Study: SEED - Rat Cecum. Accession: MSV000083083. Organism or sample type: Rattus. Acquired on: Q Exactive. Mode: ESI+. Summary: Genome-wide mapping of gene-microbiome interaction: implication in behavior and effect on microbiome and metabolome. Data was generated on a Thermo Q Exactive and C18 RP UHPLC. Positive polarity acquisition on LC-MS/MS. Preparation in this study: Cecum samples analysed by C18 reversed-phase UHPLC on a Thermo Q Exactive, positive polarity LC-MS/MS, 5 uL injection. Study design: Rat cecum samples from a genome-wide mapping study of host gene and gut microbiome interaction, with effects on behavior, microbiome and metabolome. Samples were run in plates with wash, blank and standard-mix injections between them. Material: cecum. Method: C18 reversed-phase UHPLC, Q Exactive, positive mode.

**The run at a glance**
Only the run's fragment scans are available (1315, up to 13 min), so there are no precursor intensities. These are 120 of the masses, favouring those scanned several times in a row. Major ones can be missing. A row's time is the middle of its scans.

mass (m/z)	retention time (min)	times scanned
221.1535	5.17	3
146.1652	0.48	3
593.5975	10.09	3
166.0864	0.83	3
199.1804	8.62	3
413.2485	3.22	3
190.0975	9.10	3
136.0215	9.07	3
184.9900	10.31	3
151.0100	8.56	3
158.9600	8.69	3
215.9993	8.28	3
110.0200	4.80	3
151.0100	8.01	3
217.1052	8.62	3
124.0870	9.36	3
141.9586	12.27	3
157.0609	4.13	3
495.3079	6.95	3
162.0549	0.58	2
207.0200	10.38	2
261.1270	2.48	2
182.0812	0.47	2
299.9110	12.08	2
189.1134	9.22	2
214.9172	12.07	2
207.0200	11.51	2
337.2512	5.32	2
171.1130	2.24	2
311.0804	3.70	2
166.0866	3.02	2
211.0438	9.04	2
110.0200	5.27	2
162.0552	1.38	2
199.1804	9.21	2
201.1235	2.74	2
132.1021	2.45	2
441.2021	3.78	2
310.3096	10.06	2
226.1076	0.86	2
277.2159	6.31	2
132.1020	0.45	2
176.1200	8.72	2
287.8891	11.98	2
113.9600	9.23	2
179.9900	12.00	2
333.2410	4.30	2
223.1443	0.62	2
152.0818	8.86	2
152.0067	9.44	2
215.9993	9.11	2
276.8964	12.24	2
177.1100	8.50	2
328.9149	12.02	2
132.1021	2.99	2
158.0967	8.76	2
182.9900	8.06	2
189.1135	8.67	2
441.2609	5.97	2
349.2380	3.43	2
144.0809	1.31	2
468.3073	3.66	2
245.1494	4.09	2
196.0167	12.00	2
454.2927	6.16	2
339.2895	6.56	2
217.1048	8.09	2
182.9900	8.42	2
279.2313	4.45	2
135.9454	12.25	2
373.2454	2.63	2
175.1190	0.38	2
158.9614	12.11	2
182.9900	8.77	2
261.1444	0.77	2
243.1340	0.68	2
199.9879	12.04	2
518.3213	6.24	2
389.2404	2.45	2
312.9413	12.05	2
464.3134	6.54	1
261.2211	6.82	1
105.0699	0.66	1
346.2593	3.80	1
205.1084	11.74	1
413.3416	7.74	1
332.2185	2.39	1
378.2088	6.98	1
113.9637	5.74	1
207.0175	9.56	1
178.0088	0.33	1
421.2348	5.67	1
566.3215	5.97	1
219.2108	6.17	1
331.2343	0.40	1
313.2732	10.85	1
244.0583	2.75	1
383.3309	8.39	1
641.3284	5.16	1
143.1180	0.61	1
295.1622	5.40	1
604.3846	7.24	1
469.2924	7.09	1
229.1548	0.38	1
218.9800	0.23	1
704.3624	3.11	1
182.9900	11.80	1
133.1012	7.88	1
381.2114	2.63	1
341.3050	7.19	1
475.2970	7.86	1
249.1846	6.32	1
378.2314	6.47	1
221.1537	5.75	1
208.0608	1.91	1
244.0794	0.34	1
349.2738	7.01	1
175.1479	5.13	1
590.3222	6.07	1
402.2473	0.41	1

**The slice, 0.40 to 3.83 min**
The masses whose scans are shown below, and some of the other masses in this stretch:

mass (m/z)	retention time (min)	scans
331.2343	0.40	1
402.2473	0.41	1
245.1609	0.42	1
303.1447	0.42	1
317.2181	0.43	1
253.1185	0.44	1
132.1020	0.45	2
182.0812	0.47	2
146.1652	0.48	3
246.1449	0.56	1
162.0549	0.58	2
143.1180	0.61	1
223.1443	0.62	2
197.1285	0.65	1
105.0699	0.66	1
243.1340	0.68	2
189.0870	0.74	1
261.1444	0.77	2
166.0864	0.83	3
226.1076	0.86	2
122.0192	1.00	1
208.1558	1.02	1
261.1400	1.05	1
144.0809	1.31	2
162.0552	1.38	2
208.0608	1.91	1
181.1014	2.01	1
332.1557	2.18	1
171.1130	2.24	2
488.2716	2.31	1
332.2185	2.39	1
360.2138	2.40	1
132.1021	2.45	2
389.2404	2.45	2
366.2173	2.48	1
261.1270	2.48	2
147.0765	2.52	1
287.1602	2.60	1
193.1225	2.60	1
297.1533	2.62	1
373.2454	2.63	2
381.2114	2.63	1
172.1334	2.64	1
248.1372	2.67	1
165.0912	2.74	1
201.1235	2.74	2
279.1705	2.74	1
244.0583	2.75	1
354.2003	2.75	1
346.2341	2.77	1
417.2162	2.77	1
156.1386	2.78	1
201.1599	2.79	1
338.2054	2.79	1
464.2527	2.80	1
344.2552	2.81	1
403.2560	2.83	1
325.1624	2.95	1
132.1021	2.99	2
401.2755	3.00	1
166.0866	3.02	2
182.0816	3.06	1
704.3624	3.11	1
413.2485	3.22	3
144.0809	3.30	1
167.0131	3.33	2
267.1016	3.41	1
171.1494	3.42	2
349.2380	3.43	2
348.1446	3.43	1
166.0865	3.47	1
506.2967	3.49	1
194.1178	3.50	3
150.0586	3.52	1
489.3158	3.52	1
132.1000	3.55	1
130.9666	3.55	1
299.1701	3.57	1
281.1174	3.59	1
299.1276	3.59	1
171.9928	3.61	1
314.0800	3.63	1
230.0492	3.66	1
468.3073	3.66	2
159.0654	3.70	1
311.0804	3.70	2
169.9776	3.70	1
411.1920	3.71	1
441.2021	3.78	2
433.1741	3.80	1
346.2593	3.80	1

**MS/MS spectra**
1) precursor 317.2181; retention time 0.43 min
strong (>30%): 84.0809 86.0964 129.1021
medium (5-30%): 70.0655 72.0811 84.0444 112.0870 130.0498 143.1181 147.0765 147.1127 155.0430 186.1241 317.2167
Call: Ion C14H29N4O4+, likely [M+H]+ of C14H28N4O4; structure open.
Peaks:
  m/z 317.2167 C14H29N4O4+ precursor
  m/z 186.1241 C8H16N3O2+
  m/z 147.1127 C6H15N2O2+
  m/z 147.0765 C5H11N2O3+
  m/z 143.1181 C7H15N2O+
  m/z 130.0498 C5H8NO3+
  m/z 129.1021 C6H13N2O+
  m/z 112.0870 C5H10N3+
  m/z 86.0964 C5H12N+
  m/z 84.0809 C5H10N+
  m/z 84.0444 C4H6NO+
  m/z 72.0811 C4H10N+
  m/z 70.0655 C4H8N+

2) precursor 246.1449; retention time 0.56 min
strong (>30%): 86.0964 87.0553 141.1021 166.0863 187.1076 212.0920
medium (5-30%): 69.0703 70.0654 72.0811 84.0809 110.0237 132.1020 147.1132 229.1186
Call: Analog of aspartylleucine (CC(C)CC(NC(=O)C(N)CC(=O)O)C(=O)O); mass difference -0.9840, +HN -O. Ion C10H20N3O4+, neutral C10H19N3O4. The scaffold is a hypothesis.
Peaks:
  m/z 229.1186 C10H17N2O4+ (NH3 lost)
  m/z 187.1076 C8H15N2O3+ (C2H5NO lost)
  m/z 166.0863 C9H12NO2+
  m/z 141.1021 C7H13N2O+
  m/z 132.1020 C6H14NO2+
  m/z 110.0237 C5H4NO2+
  m/z 87.0553 C3H7N2O+
  m/z 86.0964 C5H12N+
  m/z 84.0809 C5H10N+
  m/z 72.0811 C4H10N+
  m/z 70.0654 C4H8N+
  m/z 69.0703 C5H9+

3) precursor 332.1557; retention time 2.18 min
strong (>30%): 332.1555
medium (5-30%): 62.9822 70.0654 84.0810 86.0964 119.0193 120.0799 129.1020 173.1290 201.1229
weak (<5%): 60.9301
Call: By mass alone: 129.1020 C6H13N2O+, 86.0964 C5H12N+, 84.0810 C5H10N+, 70.0654 C4H8N+. Often a marker: 86.0964 (leucine or isoleucine immonium), 84.0810 (lysine or pipecolate immonium), 70.0654 (proline immonium); isomers are possible. No confident formula. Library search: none.

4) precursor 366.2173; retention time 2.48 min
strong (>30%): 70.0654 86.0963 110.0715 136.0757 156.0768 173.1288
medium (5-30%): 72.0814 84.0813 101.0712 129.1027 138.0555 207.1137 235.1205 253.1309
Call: Tentative formulas, best first: C22H28N3O2+, score 0.65. The first would be C22H27N3O2 as [M+H]+. Under C22H28N3O2+: assigned product ions: 207.1137 C11H15N2O2+, 173.1288 C8H17N2O2+, 156.0768 C6H10N3O2+, 138.0555 C7H8NO2+, 136.0757 C8H10NO+, 129.1027 C6H13N2O+, 110.0715 C5H8N3+, 101.0712 C4H9N2O+, 86.0963 C5H12N+, 84.0813 C5H10N+, 72.0814 C4H10N+, 70.0654 C4H8N+. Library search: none.

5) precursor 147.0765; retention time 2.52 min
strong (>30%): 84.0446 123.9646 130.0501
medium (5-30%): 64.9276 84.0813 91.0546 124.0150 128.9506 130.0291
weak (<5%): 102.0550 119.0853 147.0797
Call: [M+H]+ of C5H10N2O3; best candidate, uncertain: Glutamine, NC(=O)CCC(N)C(=O)O. The call may need more than this one scan.
Possible structures for C5H10N2O3 [M+H]+ (probability):
  Glutamine, NC(=O)CCC(N)C(=O)O 0.61
  not listed 0.39
Peaks:
  m/z 130.0501 C5H8NO3+ (NH3 lost)
  m/z 102.0550 C4H8NO2+ (CH3NO lost)
  m/z 84.0446 C4H6NO+ (CH5NO2 lost)

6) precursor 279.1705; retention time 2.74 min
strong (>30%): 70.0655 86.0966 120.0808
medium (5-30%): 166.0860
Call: Tentatively H-Leu-Phe-OH, CC(C)CC(N)C(=O)NC(Cc1ccccc1)C(=O)O or a related isomer (C15H22N2O3, [M+H]+).
Peaks:
  m/z 166.0860 C9H12NO2+
  m/z 120.0808 C8H10N+
  m/z 86.0966 C5H12N+
  m/z 70.0655 C4H8N+

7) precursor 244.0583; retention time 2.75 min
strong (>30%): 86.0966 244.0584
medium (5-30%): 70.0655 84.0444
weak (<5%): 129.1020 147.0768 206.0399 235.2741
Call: Ion formula C11H11NNaO4+; adduct and structure open. Another ion of the same compound would help confirm this.

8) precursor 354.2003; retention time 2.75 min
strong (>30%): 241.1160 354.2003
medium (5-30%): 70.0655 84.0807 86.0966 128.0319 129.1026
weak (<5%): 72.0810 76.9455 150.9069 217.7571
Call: Ion C15H29N3NaO5+, likely [M+Na]+ of C15H29N3O5; structure open.
Peaks:
  m/z 354.2003 C15H29N3NaO5+ precursor
  m/z 241.1160 C9H18N2NaO4+
  m/z 129.1026 C6H13N2O+
  m/z 128.0319 C3H7NNaO3+
  m/z 86.0966 C5H12N+
  m/z 84.0807 C5H10N+
  m/z 72.0810 C4H10N+
  m/z 70.0655 C4H8N+

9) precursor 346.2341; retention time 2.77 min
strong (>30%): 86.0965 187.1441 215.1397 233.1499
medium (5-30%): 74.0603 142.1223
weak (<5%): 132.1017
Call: Ion C16H32N3O5+, likely [M+H]+ of C16H31N3O5; structure open.
Possible structures for C16H31N3O5 [M+H]+ (probability):
  Thr-Ile-Ile, CCC(C)C(NC(=O)C(NC(=O)C(N)C(C)O)C(C)CC)C(=O)O 0.13
  Thr-Ile-Leu, CCC(C)C(NC(=O)C(N)C(C)O)C(=O)NC(CC(C)C)C(=O)O 0.07
  Thr-Leu-Ile, CCC(C)C(NC(=O)C(CC(C)C)NC(=O)C(N)C(C)O)C(=O)O 0.05
  not listed 0.75
Peaks:
  m/z 233.1499 C10H21N2O4+
  m/z 215.1397 C10H19N2O3+
  m/z 187.1441 C9H19N2O2+
  m/z 142.1223 C8H16NO+
  m/z 132.1017 C6H14NO2+
  m/z 86.0965 C5H12N+
  m/z 74.0603 C3H8NO+

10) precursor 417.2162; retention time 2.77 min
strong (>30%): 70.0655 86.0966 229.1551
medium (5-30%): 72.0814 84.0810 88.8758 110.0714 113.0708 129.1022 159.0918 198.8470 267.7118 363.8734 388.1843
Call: By mass alone: 159.0918 C10H11N2+, 129.1022 C6H13N2O+, 113.0708 C5H9N2O+, 110.0714 C5H8N3+, 86.0966 C5H12N+, 84.0810 C5H10N+, 72.0814 C4H10N+, 70.0655 C4H8N+. Often a marker: 86.0966 (leucine or isoleucine immonium), 70.0655 (proline immonium); isomers are possible. Tentative formulas, best first: C18H33N4O5S+, score 0.15. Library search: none.

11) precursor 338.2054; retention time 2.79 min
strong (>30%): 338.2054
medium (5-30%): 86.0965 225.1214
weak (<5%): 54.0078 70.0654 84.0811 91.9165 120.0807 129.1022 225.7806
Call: Ion C15H29N3NaO4+, likely [M+Na]+ of C15H29N3O4; structure open. This scan alone may not settle the call.
Peaks:
  m/z 338.2054 C15H29N3NaO4+ precursor
  m/z 225.1214 C9H18N2NaO3+
  m/z 129.1022 C6H13N2O+
  m/z 120.0807 C8H10N+
  m/z 86.0965 C5H12N+
  m/z 84.0811 C5H10N+
  m/z 70.0654 C4H8N+

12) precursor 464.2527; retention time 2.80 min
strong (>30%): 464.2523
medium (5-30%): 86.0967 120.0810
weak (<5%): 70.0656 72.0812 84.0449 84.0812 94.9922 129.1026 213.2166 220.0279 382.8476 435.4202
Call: Ion C25H35N3NaO4+, likely [M+Na]+ of C25H35N3O4; structure open. Another ion of the same compound would help confirm this.
Peaks:
  m/z 464.2523 C25H35N3NaO4+ precursor
  m/z 129.1026 C6H13N2O+
  m/z 120.0810 C8H10N+
  m/z 86.0967 C5H12N+
  m/z 84.0812 C5H10N+
  m/z 84.0449 C4H6NO+
  m/z 72.0812 C4H10N+
  m/z 70.0656 C4H8N+

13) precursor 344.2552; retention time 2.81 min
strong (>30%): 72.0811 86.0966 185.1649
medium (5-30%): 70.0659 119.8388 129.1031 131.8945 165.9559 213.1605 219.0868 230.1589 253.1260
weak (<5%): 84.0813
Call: Ion C17H34N3O4+, likely [M+H]+ of C17H33N3O4; structure open.
Possible structures for C17H33N3O4 [M+H]+ (probability):
  Val-Ile-Ile, CCC(C)C(NC(=O)C(NC(=O)C(N)C(C)C)C(C)CC)C(=O)O 0.06
  Val-Ile-Leu, CCC(C)C(NC(=O)C(N)C(C)C)C(=O)NC(CC(C)C)C(=O)O 0.04
  Val-Leu-Ile, CCC(C)C(NC(=O)C(CC(C)C)NC(=O)C(N)C(C)C)C(=O)O 0.03
  not listed 0.87
Peaks:
  m/z 213.1605 C11H21N2O2+
  m/z 185.1649 C10H21N2O+
  m/z 129.1031 C6H13N2O+
  m/z 86.0966 C5H12N+
  m/z 84.0813 C5H10N+
  m/z 72.0811 C4H10N+
  m/z 70.0659 C4H8N+

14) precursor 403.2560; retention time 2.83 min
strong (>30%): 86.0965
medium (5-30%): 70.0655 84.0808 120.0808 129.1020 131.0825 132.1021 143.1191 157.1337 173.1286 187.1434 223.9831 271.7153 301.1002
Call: Ion C18H35N4O6+, likely [M+H]+ of C18H34N4O6; structure open. Likely class: Polypeptides. This scan alone may not settle the call.
Peaks:
  m/z 187.1434 C9H19N2O2+
  m/z 173.1286 C8H17N2O2+
  m/z 157.1337 C8H17N2O+
  m/z 132.1021 C6H14NO2+
  m/z 131.0825 C5H11N2O2+
  m/z 129.1020 C6H13N2O+
  m/z 120.0808 C8H10N+
  m/z 86.0965 C5H12N+
  m/z 84.0808 C5H10N+
  m/z 70.0655 C4H8N+

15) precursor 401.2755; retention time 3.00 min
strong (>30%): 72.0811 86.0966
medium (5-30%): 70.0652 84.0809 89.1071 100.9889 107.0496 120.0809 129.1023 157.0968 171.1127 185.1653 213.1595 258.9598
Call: Ion C19H37N4O5+, likely [M+H]+ of C19H36N4O5; structure open.
Peaks:
  m/z 213.1595 C11H21N2O2+
  m/z 185.1653 C10H21N2O+
  m/z 171.1127 C8H15N2O2+
  m/z 157.0968 C7H13N2O2+
  m/z 129.1023 C6H13N2O+
  m/z 120.0809 C8H10N+
  m/z 107.0496 C7H7O+
  m/z 89.1071 C4H13N2+
  m/z 86.0966 C5H12N+
  m/z 84.0809 C5H10N+
  m/z 72.0811 C4H10N+
  m/z 70.0652 C4H8N+

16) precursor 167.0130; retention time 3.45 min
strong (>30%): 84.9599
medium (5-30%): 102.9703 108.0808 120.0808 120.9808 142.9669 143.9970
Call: Reads as calcium adduct ion (CaC5H7N2O2+).

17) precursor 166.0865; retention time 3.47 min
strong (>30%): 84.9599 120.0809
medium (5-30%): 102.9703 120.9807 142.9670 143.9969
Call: Ion formula C9H12NO2+; adduct and structure open. Some main peaks are unassigned, so the spectrum may be mixed.

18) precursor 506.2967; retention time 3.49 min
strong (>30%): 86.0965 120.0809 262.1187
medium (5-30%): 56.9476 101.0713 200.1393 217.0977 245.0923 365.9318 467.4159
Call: Ion C25H40N5O6+, likely [M+H]+ of C25H39N5O6; structure open. Likely class: Polypeptides.
Peaks:
  m/z 262.1187 C13H16N3O3+
  m/z 245.0923 C13H13N2O3+
  m/z 217.0977 C12H13N2O2+
  m/z 200.1393 C9H18N3O2+
  m/z 120.0809 C8H10N+
  m/z 101.0713 C4H9N2O+
  m/z 86.0965 C5H12N+

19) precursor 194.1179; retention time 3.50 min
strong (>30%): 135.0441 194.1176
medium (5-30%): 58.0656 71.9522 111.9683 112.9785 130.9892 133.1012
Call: Ion C11H16NO2+, likely [M]+ of C11H16NO2; structure open.
Possible structures for C11H16NO2 [M]+ (probability):
  (4-carboxyphenyl)methyl-trimethylazanium, C[N+](C)(C)Cc1ccc(C(=O)O)cc1 0.48
  (3-carboxyphenyl)methyl-trimethylazanium, C[N+](C)(C)Cc1cccc(C(=O)O)c1 0.03
  not listed 0.49
Peaks:
  m/z 194.1176 C11H16NO2+ precursor
  m/z 135.0441 C8H7O2+ (C3H9N lost)
  m/z 133.1012 C10H13+ (CH3NO2 lost)
  m/z 58.0656 C3H8N+

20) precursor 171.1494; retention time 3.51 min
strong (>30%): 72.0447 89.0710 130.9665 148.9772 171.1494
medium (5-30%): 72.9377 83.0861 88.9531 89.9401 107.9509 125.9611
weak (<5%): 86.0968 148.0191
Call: Ion formula probably C9H19N2O+. Some main peaks are unassigned, so the spectrum may be mixed.

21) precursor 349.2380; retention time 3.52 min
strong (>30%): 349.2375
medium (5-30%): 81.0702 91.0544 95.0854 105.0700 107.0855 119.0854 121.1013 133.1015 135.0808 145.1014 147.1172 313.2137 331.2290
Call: Tentatively Alfadolone, CC12CC(=O)C3C(CCC4CC(O)CCC43C)C1CCC2C(=O)CO or a related isomer (C21H32O4, [M+H]+).
Possible structures for C21H32O4 [M+H]+ (probability):
  Alfadolone, CC12CC(=O)C3C(CCC4CC(O)CCC43C)C1CCC2C(=O)CO 0.31
  CC1(O)CCC2C(CCC3C2C(=O)CC2(C)C(C(=O)CO)CCC32)C1 0.07
  CC12CC(=O)C3C(CCC4CC(O)CCC43C)C1CCC2CC(=O)O 0.07
  CC(=O)C1CCC2C3CCC4CC(O)C(O)CC4(C)C3C(=O)CC12C 0.05
  not listed 0.50
Peaks:
  m/z 349.2375 C21H33O4+ precursor
  m/z 147.1172 C11H15+
  m/z 145.1014 C11H13+
  m/z 135.0808 C9H11O+
  m/z 133.1015 C10H13+
  m/z 121.1013 C9H13+
  m/z 119.0854 C9H11+
  m/z 107.0855 C8H11+
  m/z 105.0700 C8H9+
  m/z 95.0854 C7H11+
  m/z 91.0544 C7H7+
  m/z 81.0702 C6H9+

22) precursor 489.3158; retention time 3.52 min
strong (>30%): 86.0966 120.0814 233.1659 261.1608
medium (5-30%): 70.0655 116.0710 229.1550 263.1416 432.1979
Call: By mass alone: 120.0814 C8H10N+, 116.0710 C5H10NO2+, 86.0966 C5H12N+, 70.0655 C4H8N+. Often a marker: 120.0814 (phenylalanine immonium), 86.0966 (leucine or isoleucine immonium), 70.0655 (proline immonium); isomers are possible. Tentative formulas, best first: C24H45N2O8+, score 0.20. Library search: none.

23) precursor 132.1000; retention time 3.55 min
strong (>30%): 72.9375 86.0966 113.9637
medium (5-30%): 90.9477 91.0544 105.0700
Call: Ion C6H14NO2+, likely [M+H]+ of C6H13NO2; structure open. Some main peaks are unassigned, so the spectrum may be mixed.

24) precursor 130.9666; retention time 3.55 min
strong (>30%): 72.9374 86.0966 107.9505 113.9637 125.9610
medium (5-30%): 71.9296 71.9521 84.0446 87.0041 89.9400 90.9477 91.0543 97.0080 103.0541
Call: Reads as iron adduct ion (FeC2H5NO2+).

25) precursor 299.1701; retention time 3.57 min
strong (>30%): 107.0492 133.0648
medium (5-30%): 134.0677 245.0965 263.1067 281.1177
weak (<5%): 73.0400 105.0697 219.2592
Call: Tentative formulas, best first: C12H27O8+, score 0.37. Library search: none.

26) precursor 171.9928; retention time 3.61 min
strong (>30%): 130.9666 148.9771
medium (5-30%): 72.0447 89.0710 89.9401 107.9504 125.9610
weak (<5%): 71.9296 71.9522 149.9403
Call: Reads as inorganic or metal-containing ion.

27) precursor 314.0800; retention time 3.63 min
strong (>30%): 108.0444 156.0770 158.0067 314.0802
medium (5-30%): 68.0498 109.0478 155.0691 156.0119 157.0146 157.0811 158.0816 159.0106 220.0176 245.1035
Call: By mass alone: 156.0770 C6H10N3O2+, 108.0444 C6H6NO+, 68.0498 C4H6N+. No confident formula. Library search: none.

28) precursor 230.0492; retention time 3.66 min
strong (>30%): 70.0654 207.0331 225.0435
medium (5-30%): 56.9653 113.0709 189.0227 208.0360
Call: Reads as siloxane background ion.

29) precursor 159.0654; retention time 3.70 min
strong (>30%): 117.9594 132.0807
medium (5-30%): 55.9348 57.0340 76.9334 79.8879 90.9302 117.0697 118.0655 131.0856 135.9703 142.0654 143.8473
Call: Ion formula probably C7H11O4+. This scan alone may not settle the call.

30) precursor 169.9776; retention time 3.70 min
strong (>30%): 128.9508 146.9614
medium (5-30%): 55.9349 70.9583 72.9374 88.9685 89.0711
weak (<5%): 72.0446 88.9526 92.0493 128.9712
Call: Reads as inorganic or metal-containing ion.

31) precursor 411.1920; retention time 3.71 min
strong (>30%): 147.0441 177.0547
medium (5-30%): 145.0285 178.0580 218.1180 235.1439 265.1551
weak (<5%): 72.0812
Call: Likely COc1cc(C=CC(=O)NCCCCNC(=O)C=Cc2ccc(O)cc2)ccc1O (C23H26N2O5, [M+H]+).
Possible structures for C23H26N2O5 [M+H]+ (probability):
  COc1cc(C=CC(=O)NCCCCNC(=O)C=Cc2ccc(O)cc2)ccc1O 0.72
  Coumaroyl feruloylputrescine, COc1cc(C=CC(=O)N(CCCCN)C(=O)C=Cc2ccc(O)cc2)ccc1O 0.04
  not listed 0.24
Peaks:
  m/z 265.1551 C14H21N2O3+
  m/z 235.1439 C13H19N2O2+
  m/z 218.1180 C13H16NO2+
  m/z 177.0547 C10H9O3+ feruloyl acylium
  m/z 147.0441 C9H7O2+ coumaroyl acylium
  m/z 145.0285 C9H5O2+
  m/z 72.0812 C4H10N+

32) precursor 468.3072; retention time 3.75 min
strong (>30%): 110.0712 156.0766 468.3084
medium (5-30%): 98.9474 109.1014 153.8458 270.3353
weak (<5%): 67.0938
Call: Ion formula probably C24H42N3O6+.
Possible structures for C24H41N3O6 [M+H]+ (probability):
  CCCCCCCCC1OOC(CCCCCCCC(=O)NC(Cc2cnc[nH]2)C(=O)O)O1 (in silico) 0.11
  CC1C(COC(=O)NCCc2cnc[nH]2)OC(OCCCCC(=O)OC(C)(C)C)C(C)C1C 0.04
  not listed 0.85
Peaks:
  m/z 468.3084 C24H42N3O6+ precursor
  m/z 156.0766 C6H10N3O2+
  m/z 110.0712 C5H8N3+
  m/z 109.1014 C8H13+

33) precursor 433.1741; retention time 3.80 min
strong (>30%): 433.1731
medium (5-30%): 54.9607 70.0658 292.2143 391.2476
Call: Ion formula probably C23H26N2NaO5+. This scan alone may not settle the call.

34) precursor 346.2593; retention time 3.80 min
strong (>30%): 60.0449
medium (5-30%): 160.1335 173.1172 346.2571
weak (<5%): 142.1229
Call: Ion formula probably C18H36NO5+. This scan alone may not settle the call.
Peaks:
  m/z 346.2571 C18H36NO5+ precursor
  m/z 173.1172 C9H17O3+
  m/z 160.1335 C8H18NO2+
  m/z 142.1229 C8H16NO+
  m/z 60.0449 C2H6NO+

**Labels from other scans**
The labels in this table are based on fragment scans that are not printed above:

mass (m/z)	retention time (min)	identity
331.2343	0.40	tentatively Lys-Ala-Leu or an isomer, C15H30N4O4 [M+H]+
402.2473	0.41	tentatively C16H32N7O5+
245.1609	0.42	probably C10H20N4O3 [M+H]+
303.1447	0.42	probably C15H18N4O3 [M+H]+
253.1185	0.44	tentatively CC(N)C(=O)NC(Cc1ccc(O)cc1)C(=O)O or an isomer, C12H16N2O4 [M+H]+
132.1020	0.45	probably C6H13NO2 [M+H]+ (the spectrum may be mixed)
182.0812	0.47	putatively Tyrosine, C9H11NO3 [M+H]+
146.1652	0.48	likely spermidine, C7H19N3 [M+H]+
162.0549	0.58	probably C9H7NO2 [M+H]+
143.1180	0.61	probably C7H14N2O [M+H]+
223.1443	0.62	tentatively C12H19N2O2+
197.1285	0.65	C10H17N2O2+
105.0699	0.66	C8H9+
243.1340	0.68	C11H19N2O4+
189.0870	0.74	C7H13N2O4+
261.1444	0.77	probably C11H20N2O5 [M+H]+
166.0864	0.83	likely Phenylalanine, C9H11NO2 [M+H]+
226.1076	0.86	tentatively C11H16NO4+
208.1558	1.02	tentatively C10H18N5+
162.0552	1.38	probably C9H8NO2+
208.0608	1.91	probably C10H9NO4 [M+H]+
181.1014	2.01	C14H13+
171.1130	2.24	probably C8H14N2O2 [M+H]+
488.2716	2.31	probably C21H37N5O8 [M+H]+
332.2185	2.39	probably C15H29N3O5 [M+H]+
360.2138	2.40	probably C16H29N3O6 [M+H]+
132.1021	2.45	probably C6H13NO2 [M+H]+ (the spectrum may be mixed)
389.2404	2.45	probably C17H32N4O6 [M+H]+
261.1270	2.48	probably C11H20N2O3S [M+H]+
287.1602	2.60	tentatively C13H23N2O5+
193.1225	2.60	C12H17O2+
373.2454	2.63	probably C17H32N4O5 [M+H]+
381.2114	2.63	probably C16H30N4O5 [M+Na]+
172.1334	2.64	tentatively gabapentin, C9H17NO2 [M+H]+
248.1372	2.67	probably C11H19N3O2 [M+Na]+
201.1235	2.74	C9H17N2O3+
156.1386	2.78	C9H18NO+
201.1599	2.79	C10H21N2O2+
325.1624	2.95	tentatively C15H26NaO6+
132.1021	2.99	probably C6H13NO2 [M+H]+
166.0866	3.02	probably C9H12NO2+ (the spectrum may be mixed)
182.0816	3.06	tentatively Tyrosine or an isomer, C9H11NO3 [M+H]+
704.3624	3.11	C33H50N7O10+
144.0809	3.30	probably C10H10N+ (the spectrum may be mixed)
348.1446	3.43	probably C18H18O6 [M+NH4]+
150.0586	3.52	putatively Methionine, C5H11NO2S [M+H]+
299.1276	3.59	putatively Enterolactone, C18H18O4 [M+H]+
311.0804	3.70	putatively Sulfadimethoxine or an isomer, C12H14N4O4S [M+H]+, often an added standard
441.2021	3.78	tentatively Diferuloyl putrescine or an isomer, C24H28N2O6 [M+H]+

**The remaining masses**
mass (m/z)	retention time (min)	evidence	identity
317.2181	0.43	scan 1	probably C14H28N4O4 [M+H]+
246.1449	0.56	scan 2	C10H20N3O4+
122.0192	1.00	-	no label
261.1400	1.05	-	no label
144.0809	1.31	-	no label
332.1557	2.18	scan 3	no label
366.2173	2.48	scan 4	no label
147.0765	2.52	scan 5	tentatively Glutamine, C5H10N2O3 [M+H]+
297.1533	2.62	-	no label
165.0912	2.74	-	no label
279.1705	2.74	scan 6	tentatively H-Leu-Phe-OH or an isomer, C15H22N2O3 [M+H]+
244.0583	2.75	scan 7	probably C11H11NNaO4+
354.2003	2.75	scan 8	probably C15H29N3O5 [M+Na]+
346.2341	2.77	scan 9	probably C16H31N3O5 [M+H]+
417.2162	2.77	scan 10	no label
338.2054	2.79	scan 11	probably C15H29N3O4 [M+Na]+
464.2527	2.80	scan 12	probably C25H35N3O4 [M+Na]+
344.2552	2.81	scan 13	probably C17H33N3O4 [M+H]+
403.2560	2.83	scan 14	probably C18H34N4O6 [M+H]+
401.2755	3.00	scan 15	probably C19H36N4O5 [M+H]+
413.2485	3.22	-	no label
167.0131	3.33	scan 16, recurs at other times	probably a calcium adduct ion (perhaps background, or a peak's tail)
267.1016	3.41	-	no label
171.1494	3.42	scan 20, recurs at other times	tentatively C9H19N2O+ (the spectrum may be mixed) (perhaps background, or a peak's tail)
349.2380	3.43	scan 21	tentatively Alfadolone or an isomer, C21H32O4 [M+H]+
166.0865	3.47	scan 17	probably C9H12NO2+ (the spectrum may be mixed)
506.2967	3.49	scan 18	probably C25H39N5O6 [M+H]+
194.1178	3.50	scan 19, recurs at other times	probably C11H16NO2 [M]+ (perhaps background, or a peak's tail)
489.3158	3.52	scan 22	no label
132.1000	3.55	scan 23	probably C6H13NO2 [M+H]+ (the spectrum may be mixed)
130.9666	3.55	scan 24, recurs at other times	probably an iron adduct ion (perhaps background, or a peak's tail)
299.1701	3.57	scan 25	no label
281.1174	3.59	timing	probably [M+H-H2O]+ of the molecule that gives 299.1276 (putatively Enterolactone)
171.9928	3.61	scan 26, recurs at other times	probably an inorganic or metal-containing ion (perhaps background, or a peak's tail)
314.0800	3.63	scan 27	no label
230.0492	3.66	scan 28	probably a siloxane background ion
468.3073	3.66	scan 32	tentatively C24H42N3O6+
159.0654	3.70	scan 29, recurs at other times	tentatively C7H11O4+ (perhaps background, or a peak's tail)
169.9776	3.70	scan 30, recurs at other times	probably an inorganic or metal-containing ion (perhaps background, or a peak's tail)
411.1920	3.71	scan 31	likely COc1cc(C=CC(=O)NCCCCNC(=O)C=Cc2ccc(O)cc2)ccc1O, C23H26N2O5 [M+H]+
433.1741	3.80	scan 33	tentatively C23H26N2NaO5+
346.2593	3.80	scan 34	tentatively C18H36NO5+

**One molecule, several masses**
- At 3.59 min, 2 masses probably come from one molecule, putatively Enterolactone (C18H18O4): 299.1276 [M+H]+ and 281.1174 [M+H-H2O]+.